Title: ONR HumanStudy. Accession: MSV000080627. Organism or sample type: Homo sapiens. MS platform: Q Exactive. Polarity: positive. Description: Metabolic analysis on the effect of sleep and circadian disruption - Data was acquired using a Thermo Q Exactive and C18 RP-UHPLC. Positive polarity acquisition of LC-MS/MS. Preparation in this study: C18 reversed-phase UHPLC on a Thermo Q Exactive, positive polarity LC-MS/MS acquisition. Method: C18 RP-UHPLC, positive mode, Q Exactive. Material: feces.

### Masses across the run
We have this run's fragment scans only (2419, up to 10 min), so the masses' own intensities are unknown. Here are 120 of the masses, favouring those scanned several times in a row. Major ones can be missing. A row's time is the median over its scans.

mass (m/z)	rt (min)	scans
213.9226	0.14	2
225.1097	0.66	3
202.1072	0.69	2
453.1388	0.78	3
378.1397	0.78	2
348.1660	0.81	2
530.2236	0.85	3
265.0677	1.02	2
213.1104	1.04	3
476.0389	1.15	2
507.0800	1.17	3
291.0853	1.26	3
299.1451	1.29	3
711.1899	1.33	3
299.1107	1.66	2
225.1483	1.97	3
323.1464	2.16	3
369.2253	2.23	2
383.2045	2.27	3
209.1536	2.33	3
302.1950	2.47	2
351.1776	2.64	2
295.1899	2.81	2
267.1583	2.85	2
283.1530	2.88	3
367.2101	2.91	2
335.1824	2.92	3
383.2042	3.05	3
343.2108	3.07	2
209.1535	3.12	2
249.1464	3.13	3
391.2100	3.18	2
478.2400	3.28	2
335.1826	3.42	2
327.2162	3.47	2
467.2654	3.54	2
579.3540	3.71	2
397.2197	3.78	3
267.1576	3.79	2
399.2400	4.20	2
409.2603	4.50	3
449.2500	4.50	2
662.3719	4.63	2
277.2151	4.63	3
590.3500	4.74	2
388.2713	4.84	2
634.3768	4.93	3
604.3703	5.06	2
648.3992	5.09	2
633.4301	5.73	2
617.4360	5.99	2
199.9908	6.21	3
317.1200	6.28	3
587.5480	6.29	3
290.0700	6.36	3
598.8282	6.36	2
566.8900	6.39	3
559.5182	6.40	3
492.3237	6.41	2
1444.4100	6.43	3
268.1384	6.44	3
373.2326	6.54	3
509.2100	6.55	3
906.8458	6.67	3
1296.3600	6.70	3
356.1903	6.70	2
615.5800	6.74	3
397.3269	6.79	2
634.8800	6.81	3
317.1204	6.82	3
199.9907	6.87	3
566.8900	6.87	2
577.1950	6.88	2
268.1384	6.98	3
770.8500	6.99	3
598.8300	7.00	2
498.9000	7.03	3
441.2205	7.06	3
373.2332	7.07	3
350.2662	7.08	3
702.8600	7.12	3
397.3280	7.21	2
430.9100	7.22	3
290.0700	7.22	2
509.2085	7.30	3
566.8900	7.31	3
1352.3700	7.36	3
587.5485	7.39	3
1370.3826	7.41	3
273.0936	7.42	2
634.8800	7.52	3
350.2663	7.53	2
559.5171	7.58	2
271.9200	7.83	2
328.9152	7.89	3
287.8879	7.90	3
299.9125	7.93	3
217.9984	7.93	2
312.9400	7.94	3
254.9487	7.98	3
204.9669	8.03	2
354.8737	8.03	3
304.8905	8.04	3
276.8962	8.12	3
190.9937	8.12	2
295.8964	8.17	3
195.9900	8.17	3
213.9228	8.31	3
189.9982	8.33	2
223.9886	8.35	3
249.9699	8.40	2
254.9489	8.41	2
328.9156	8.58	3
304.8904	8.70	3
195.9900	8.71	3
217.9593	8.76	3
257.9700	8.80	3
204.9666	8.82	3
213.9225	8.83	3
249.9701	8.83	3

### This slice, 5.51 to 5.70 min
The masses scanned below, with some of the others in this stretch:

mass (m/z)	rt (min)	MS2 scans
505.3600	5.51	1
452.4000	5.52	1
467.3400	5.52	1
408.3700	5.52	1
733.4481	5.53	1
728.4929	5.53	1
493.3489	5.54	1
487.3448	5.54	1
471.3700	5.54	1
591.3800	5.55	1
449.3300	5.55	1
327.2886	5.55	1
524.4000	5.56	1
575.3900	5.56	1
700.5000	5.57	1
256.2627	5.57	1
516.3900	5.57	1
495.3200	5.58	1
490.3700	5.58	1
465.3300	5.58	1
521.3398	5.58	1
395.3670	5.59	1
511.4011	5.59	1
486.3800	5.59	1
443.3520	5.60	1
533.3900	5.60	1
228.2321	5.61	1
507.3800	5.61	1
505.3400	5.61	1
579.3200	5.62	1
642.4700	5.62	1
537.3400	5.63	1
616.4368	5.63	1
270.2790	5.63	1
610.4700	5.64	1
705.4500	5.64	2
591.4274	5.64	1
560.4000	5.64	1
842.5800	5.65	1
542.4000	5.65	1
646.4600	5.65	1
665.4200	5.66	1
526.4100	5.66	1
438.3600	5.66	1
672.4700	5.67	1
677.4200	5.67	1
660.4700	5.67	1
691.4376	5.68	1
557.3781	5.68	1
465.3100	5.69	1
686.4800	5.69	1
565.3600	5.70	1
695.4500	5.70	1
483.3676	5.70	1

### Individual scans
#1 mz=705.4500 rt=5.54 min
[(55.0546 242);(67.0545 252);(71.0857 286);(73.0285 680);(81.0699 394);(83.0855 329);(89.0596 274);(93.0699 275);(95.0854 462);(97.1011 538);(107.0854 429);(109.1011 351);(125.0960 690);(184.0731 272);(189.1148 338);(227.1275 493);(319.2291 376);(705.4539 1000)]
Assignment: Fragments with one fitting formula: 109.1011 C8H13+, 107.0854 C8H11+, 97.1011 C7H13+, 95.0854 C7H11+, 93.0699 C7H9+, 89.0596 C4H9O2+, 83.0855 C6H11+, 81.0699 C6H9+, 73.0285 C3H5O2+, 71.0857 C5H11+, 67.0545 C5H7+, 55.0546 C4H7+. Possible markers: 89.0596 (polyethylene glycol unit).

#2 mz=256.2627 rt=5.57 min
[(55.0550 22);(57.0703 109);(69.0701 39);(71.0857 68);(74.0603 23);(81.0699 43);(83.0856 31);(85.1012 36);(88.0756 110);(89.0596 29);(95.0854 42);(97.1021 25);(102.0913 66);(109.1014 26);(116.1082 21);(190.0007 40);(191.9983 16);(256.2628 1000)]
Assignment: Likely Palmitamide, CCCCCCCCCCCCCCCC(N)=O or a close isomer (C16H33NO, [M+H]+). Confidence 0.84.
Fragment ions: 55.0550: C4H7+; 57.0703: C4H9+; 69.0701: C5H9+; 71.0857: C5H11+; 74.0603: C3H8NO+; 81.0699: C6H9+; 83.0856: C6H11+; 85.1012: C6H13+; 88.0756: C4H10NO+; 95.0854: C7H11+; 97.1021: C7H13+; 102.0913: C5H12NO+; 109.1014: C8H13+; 256.2628: C16H34NO+ (precursor)

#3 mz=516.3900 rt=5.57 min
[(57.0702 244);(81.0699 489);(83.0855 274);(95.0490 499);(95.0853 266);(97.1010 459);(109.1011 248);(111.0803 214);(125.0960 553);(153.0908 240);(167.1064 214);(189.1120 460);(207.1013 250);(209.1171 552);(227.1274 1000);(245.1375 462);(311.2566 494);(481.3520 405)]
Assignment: Best ion formula, uncertain: C28H54NO7+.
Fragment ions: 57.0702: C4H9+; 81.0699: C6H9+; 83.0855: C6H11+; 95.0490: C6H7O+; 95.0853: C7H11+; 97.1010: C7H13+; 109.1011: C8H13+; 111.0803: C7H11O+; 153.0908: C9H13O2+; 167.1064: C10H15O2+; 189.1120: C9H17O4+; 207.1013: C12H15O3+; 209.1171: C12H17O3+; 227.1274: C12H19O4+; 245.1375: C12H21O5+; 311.2566: C19H35O3+; 481.3520: C28H49O6+ (H2O + NH3 lost)

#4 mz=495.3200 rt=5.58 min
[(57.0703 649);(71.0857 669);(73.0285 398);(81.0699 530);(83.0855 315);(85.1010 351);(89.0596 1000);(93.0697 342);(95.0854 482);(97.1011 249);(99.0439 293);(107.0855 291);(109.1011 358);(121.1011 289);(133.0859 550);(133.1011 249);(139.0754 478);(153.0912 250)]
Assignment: Fragments with one fitting formula: 133.1011 C10H13+, 109.1011 C8H13+, 107.0855 C8H11+, 97.1011 C7H13+, 95.0854 C7H11+, 93.0697 C7H9+, 89.0596 C4H9O2+, 85.1010 C6H13+, 83.0855 C6H11+, 81.0699 C6H9+, 73.0285 C3H5O2+, 71.0857 C5H11+, 57.0703 C4H9+. Possible markers: 89.0596 (polyethylene glycol unit).

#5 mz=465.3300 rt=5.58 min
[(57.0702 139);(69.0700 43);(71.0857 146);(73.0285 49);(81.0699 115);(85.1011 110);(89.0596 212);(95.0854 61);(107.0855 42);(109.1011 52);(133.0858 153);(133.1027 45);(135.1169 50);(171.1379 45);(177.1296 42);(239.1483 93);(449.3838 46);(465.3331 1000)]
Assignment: Fragments with one fitting formula: 135.1169 C10H15+, 109.1011 C8H13+, 107.0855 C8H11+, 95.0854 C7H11+, 89.0596 C4H9O2+, 85.1011 C6H13+, 81.0699 C6H9+, 73.0285 C3H5O2+, 71.0857 C5H11+, 69.0700 C5H9+, 57.0702 C4H9+. Possible markers: 89.0596 (polyethylene glycol unit).

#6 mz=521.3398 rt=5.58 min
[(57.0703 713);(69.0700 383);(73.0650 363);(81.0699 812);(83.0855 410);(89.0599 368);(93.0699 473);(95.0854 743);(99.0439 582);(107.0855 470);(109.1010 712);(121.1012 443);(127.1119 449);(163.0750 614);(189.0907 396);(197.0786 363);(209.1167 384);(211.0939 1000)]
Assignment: Fragments with one fitting formula: 109.1010 C8H13+, 107.0855 C8H11+, 95.0854 C7H11+, 93.0699 C7H9+, 89.0599 C4H9O2+, 83.0855 C6H11+, 81.0699 C6H9+, 69.0700 C5H9+, 57.0703 C4H9+. Possible markers: 89.0599 (polyethylene glycol unit).

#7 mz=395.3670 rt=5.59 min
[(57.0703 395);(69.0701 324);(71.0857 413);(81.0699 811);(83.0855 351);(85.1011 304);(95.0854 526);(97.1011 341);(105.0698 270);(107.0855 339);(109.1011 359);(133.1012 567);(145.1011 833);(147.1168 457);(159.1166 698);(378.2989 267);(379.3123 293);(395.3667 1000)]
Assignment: Likely formula C29H50O2 ([M+H-2H2O]+, ion C29H47+). Confidence 0.86. Likely class: Steroids and steroid derivatives.
Fragment ions: 57.0703: C4H9+; 69.0701: C5H9+; 71.0857: C5H11+; 81.0699: C6H9+; 83.0855: C6H11+; 85.1011: C6H13+; 95.0854: C7H11+; 97.1011: C7H13+; 105.0698: C8H9+; 107.0855: C8H11+; 109.1011: C8H13+; 133.1012: C10H13+; 145.1011: C11H13+; 147.1168: C11H15+; 159.1166: C12H15+; 395.3667: C29H47+ (precursor)

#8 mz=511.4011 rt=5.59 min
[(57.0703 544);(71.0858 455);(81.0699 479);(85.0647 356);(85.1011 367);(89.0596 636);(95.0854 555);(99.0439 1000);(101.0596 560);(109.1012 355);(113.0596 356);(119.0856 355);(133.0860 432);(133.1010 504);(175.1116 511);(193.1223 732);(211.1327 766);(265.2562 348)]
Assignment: Fragments with one fitting formula: 133.1010 C10H13+, 119.0856 C9H11+, 109.1012 C8H13+, 95.0854 C7H11+, 89.0596 C4H9O2+, 85.1011 C6H13+, 81.0699 C6H9+, 71.0858 C5H11+, 57.0703 C4H9+. Possible markers: 89.0596 (polyethylene glycol unit). Ranked ion formulas (unconfirmed): C30H55O6+, score 0.48. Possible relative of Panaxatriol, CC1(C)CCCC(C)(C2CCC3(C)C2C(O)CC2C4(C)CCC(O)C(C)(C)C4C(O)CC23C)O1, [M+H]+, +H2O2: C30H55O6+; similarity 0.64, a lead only.

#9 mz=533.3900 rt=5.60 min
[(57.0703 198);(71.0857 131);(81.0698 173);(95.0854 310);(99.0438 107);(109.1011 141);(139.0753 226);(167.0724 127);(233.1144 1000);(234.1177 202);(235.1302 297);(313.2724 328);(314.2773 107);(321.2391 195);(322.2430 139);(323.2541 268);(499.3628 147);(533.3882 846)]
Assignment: Fragments with one fitting formula: 109.1011 C8H13+, 95.0854 C7H11+, 81.0698 C6H9+, 71.0857 C5H11+, 57.0703 C4H9+.

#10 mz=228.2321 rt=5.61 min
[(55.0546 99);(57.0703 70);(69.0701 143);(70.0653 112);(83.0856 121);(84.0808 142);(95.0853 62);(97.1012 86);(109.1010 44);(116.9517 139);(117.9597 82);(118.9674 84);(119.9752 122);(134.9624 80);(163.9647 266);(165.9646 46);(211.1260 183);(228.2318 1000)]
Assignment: Likely formula C14H29NO ([M+H]+, ion C14H30NO+).

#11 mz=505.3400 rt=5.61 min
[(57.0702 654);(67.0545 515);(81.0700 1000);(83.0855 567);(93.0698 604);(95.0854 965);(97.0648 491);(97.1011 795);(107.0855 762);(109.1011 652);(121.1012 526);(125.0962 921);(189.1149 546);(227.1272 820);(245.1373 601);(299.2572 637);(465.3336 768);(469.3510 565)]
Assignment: Fragments with one fitting formula: 109.1011 C8H13+, 107.0855 C8H11+, 97.1011 C7H13+, 95.0854 C7H11+, 93.0698 C7H9+, 83.0855 C6H11+, 81.0700 C6H9+, 67.0545 C5H7+, 57.0702 C4H9+.

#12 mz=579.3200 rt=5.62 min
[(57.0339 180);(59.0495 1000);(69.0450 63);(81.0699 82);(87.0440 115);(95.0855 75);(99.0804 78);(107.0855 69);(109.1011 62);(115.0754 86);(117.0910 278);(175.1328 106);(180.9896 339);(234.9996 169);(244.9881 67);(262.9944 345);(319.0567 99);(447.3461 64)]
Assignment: Fragments with one fitting formula: 109.1011 C8H13+, 107.0855 C8H11+, 95.0855 C7H11+, 87.0440 C4H7O2+, 81.0699 C6H9+, 69.0450 C3H5N2+, 59.0495 C3H7O+, 57.0339 C3H5O+.

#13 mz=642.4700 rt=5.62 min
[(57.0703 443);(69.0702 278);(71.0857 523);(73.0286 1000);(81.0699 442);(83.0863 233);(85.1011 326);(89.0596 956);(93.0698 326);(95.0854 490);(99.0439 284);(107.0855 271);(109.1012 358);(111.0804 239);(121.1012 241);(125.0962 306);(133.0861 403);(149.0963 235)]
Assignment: Fragments with one fitting formula: 109.1012 C8H13+, 107.0855 C8H11+, 95.0854 C7H11+, 93.0698 C7H9+, 89.0596 C4H9O2+, 85.1011 C6H13+, 83.0863 C6H11+, 81.0699 C6H9+, 73.0286 C3H5O2+, 71.0857 C5H11+, 69.0702 C5H9+, 57.0703 C4H9+. Possible markers: 89.0596 (polyethylene glycol unit).

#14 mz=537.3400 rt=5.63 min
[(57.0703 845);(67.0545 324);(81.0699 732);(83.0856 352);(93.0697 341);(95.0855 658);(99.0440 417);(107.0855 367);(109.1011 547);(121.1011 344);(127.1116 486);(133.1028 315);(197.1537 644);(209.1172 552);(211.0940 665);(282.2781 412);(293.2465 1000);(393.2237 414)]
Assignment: Best ion formula, uncertain: C28H50NaO8+.
Fragment ions: 57.0703: C4H9+; 67.0545: C5H7+; 81.0699: C6H9+; 83.0856: C6H11+; 93.0697: C7H9+; 95.0855: C7H11+; 99.0440: C5H7O2+; 107.0855: C8H11+; 109.1011: C8H13+; 127.1116: C8H15O+; 197.1537: C12H21O2+; 209.1172: C12H17O3+; 211.0940: C9H16NaO4+; 393.2237: C20H34NaO6+

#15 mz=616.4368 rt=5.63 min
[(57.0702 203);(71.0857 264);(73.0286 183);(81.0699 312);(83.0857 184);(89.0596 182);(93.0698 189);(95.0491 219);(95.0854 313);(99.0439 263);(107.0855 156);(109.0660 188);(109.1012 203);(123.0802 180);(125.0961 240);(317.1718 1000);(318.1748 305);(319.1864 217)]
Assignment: Fragments with one fitting formula: 109.1012 C8H13+, 107.0855 C8H11+, 95.0854 C7H11+, 93.0698 C7H9+, 89.0596 C4H9O2+, 83.0857 C6H11+, 81.0699 C6H9+, 73.0286 C3H5O2+, 71.0857 C5H11+, 57.0702 C4H9+. Possible markers: 89.0596 (polyethylene glycol unit).

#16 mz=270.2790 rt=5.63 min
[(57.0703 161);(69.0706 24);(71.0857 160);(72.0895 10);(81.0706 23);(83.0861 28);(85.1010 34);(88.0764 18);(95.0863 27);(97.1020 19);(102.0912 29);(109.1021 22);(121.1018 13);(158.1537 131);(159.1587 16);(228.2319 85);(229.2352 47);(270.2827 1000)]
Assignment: Precursor loses C3H6 to 228.2319. Ranked ion formulas (unconfirmed): C17H36NO+, score 0.77. If right, neutral C17H35NO, [M+H]+. Under C17H36NO+: peaks explained: 228.2319 C14H30NO+, 158.1537 C9H20NO+, 109.1021 C8H13+, 102.0912 C5H12NO+, 97.1020 C7H13+, 95.0863 C7H11+, 88.0764 C4H10NO+, 85.1010 C6H13+, 83.0861 C6H11+, 81.0706 C6H9+, 71.0857 C5H11+, 69.0706 C5H9+, 57.0703 C4H9+.

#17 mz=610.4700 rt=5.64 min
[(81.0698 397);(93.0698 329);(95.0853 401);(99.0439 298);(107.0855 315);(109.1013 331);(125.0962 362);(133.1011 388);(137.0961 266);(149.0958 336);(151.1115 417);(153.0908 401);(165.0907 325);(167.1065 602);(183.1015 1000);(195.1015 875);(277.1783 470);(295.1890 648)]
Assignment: Best ion formula, uncertain: C35H64NO7+. Confidence 0.54.
Fragment ions: 81.0698: C6H9+; 93.0698: C7H9+; 95.0853: C7H11+; 99.0439: C5H7O2+; 107.0855: C8H11+; 109.1013: C8H13+; 133.1011: C10H13+; 137.0961: C9H13O+; 149.0958: C10H13O+; 151.1115: C10H15O+; 153.0908: C9H13O2+; 165.0907: C10H13O2+; 167.1065: C10H15O2+; 183.1015: C10H15O3+; 195.1015: C11H15O3+; 277.1783: C17H25O3+; 295.1890: C17H27O4+

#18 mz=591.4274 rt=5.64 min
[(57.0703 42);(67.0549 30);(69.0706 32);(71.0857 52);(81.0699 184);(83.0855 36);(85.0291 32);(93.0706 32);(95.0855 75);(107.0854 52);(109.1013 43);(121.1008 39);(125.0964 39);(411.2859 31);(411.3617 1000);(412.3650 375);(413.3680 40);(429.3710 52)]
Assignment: Tentatively CCC(CCC(C)C1CCC2C3C(=O)C=C4CC(OC5OC(CO)C(O)C(O)C5O)CCC4(C)C3CCC12C)C(C)C or a related isomer (C35H58O7, [M+H]+). Confidence 0.64. Likely class: Steroids and steroid derivatives.
Fragment ions: 57.0703: C4H9+; 71.0857: C5H11+; 81.0699: C6H9+; 95.0855: C7H11+; 107.0854: C8H11+; 109.1013: C8H13+; 411.3617: C29H47O+; 429.3710: C29H49O2+

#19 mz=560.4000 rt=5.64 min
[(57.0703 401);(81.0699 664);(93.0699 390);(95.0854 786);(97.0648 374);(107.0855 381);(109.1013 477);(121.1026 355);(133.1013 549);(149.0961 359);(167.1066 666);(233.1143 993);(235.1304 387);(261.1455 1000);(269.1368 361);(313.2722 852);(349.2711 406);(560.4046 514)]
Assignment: Fragments with one fitting formula: 133.1013 C10H13+, 109.1013 C8H13+, 107.0855 C8H11+, 95.0854 C7H11+, 93.0699 C7H9+, 81.0699 C6H9+, 57.0703 C4H9+.

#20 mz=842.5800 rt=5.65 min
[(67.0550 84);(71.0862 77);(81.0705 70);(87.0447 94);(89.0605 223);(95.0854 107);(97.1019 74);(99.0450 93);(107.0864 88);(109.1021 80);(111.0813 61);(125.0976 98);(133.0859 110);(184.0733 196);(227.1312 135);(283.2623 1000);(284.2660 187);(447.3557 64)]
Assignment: Best ion formula, uncertain: C46H87KNNaO6P+. Another ion of the same compound would help confirm this. Confidence 0.58.
Fragment ions: 67.0550: C5H7+; 71.0862: C5H11+; 81.0705: C6H9+; 87.0447: C4H7O2+; 95.0854: C7H11+; 97.1019: C7H13+; 99.0450: C5H7O2+; 107.0864: C8H11+; 109.1021: C8H13+; 111.0813: C7H11O+; 283.2623: C18H35O2+

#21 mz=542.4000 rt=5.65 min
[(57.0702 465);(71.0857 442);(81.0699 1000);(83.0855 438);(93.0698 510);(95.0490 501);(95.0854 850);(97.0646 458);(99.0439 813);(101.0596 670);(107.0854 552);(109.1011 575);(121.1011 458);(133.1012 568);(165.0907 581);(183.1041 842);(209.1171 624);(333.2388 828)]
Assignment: Fragments with one fitting formula: 133.1012 C10H13+, 109.1011 C8H13+, 107.0854 C8H11+, 95.0854 C7H11+, 93.0698 C7H9+, 83.0855 C6H11+, 81.0699 C6H9+, 71.0857 C5H11+, 57.0702 C4H9+.

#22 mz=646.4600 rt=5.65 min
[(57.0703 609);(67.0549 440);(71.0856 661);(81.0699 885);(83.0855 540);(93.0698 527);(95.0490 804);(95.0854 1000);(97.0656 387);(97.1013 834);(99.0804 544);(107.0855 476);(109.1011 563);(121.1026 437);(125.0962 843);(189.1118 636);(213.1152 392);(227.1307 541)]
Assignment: Fragments with one fitting formula: 109.1011 C8H13+, 107.0855 C8H11+, 97.1013 C7H13+, 97.0656 C6H9O+, 95.0854 C7H11+, 93.0698 C7H9+, 83.0855 C6H11+, 81.0699 C6H9+, 71.0856 C5H11+, 67.0549 C5H7+, 57.0703 C4H9+. Ranked ion formulas (unconfirmed): C38H65NO5P+, score 0.12.

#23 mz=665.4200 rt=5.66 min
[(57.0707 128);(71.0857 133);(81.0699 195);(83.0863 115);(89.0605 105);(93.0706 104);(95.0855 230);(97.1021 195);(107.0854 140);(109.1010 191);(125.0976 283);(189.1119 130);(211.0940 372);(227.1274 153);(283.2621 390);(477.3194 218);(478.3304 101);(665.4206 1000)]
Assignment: Best ion formula, uncertain: C35H62NaO10+.
Fragment ions: 57.0707: C4H9+; 71.0857: C5H11+; 81.0699: C6H9+; 83.0863: C6H11+; 93.0706: C7H9+; 95.0855: C7H11+; 97.1021: C7H13+; 107.0854: C8H11+; 109.1010: C8H13+; 189.1119: C9H17O4+; 211.0940: C9H16NaO4+; 227.1274: C12H19O4+; 283.2621: C18H35O2+; 478.3304: C28H46O6+•; 665.4206: C35H62NaO10+ (precursor)

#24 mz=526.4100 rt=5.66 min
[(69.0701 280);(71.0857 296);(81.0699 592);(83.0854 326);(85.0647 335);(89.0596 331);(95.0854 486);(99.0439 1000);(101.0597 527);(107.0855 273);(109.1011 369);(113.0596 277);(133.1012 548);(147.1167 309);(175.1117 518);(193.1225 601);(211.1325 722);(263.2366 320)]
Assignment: Likely formula C30H52O6 ([M+NH4]+, ion C30H56NO6+). Confidence 0.90.
Fragment ions: 69.0701: C5H9+; 71.0857: C5H11+; 81.0699: C6H9+; 83.0854: C6H11+; 85.0647: C5H9O+; 95.0854: C7H11+; 99.0439: C5H7O2+; 101.0597: C5H9O2+; 107.0855: C8H11+; 109.1011: C8H13+; 113.0596: C6H9O2+; 133.1012: C10H13+; 147.1167: C11H15+; 175.1117: C12H15O+; 193.1225: C12H17O2+; 211.1325: C12H19O3+; 263.2366: C18H31O+

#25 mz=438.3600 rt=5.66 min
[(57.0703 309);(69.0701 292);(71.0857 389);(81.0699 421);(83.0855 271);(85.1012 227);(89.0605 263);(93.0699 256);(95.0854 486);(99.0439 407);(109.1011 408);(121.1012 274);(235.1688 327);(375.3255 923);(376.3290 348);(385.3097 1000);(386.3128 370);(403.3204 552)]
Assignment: Fragments with one fitting formula: 109.1011 C8H13+, 95.0854 C7H11+, 93.0699 C7H9+, 89.0605 C4H9O2+, 85.1012 C6H13+, 83.0855 C6H11+, 81.0699 C6H9+, 71.0857 C5H11+, 69.0701 C5H9+, 57.0703 C4H9+. Possible markers: 89.0605 (polyethylene glycol unit). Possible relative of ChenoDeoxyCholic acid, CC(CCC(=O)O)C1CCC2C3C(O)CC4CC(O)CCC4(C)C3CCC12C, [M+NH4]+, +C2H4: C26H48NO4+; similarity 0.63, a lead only.

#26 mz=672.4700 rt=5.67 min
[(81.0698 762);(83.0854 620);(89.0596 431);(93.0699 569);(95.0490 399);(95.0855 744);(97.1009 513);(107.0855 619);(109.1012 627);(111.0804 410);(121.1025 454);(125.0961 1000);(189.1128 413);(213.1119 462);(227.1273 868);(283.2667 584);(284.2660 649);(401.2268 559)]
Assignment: Best ion formula, uncertain: C36H66NO10+. This scan alone may not settle the call. Confidence 0.73.
Fragment ions: 81.0698: C6H9+; 83.0854: C6H11+; 93.0699: C7H9+; 95.0490: C6H7O+; 95.0855: C7H11+; 97.1009: C7H13+; 107.0855: C8H11+; 109.1012: C8H13+; 111.0804: C7H11O+; 189.1128: C9H17O4+; 213.1119: C11H17O4+; 227.1273: C12H19O4+

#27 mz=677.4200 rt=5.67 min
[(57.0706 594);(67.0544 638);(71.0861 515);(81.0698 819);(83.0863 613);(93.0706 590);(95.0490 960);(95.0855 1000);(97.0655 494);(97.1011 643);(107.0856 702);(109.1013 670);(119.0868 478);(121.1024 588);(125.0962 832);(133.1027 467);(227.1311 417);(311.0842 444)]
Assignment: Fragments with one fitting formula: 109.1013 C8H13+, 107.0856 C8H11+, 97.1011 C7H13+, 97.0655 C6H9O+, 95.0855 C7H11+, 93.0706 C7H9+, 83.0863 C6H11+, 81.0698 C6H9+, 71.0861 C5H11+, 67.0544 C5H7+, 57.0706 C4H9+.

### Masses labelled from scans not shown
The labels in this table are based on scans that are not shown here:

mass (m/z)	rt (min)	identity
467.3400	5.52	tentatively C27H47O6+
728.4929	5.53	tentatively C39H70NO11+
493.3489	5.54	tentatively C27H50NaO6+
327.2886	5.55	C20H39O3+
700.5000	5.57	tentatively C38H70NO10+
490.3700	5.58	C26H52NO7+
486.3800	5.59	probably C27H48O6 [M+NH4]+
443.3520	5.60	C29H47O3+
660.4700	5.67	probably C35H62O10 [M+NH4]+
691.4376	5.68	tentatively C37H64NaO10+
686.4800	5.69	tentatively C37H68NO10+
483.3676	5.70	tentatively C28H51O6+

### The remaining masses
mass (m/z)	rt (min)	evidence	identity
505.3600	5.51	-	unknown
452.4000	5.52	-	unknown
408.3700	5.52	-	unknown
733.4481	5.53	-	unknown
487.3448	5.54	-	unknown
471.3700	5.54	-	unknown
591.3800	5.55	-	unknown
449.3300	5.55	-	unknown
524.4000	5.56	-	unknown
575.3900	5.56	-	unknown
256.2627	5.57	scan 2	likely Palmitamide or an isomer, C16H33NO [M+H]+, usually a lab contaminant
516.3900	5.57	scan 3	tentatively C28H54NO7+
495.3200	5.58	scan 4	unknown
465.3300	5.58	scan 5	unknown
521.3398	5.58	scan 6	unknown
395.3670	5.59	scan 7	probably C29H50O2 [M+H-2H2O]+
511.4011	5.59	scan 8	unknown
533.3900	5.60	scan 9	unknown
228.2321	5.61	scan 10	probably C14H29NO [M+H]+
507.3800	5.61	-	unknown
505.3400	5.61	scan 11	unknown
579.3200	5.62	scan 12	unknown
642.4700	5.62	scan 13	unknown
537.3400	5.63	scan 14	tentatively C28H50NaO8+
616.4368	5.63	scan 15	unknown
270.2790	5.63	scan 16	unknown
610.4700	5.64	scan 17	tentatively C35H64NO7+
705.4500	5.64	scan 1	unknown
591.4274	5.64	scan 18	tentatively CCC(CCC(C)C1CCC2C3C(=O)C=C4CC(OC5OC(CO)C(O)C(O)C5O)CCC4(C)C3CCC12C)C(C)C or an isomer, C35H58O7 [M+H]+
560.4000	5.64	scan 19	unknown
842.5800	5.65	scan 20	tentatively C46H87KNNaO6P+
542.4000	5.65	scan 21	unknown
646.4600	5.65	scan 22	unknown
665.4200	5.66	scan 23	tentatively C35H62NaO10+
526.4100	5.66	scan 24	probably C30H52O6 [M+NH4]+
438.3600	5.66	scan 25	unknown
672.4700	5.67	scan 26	tentatively C36H66NO10+
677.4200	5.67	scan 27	unknown
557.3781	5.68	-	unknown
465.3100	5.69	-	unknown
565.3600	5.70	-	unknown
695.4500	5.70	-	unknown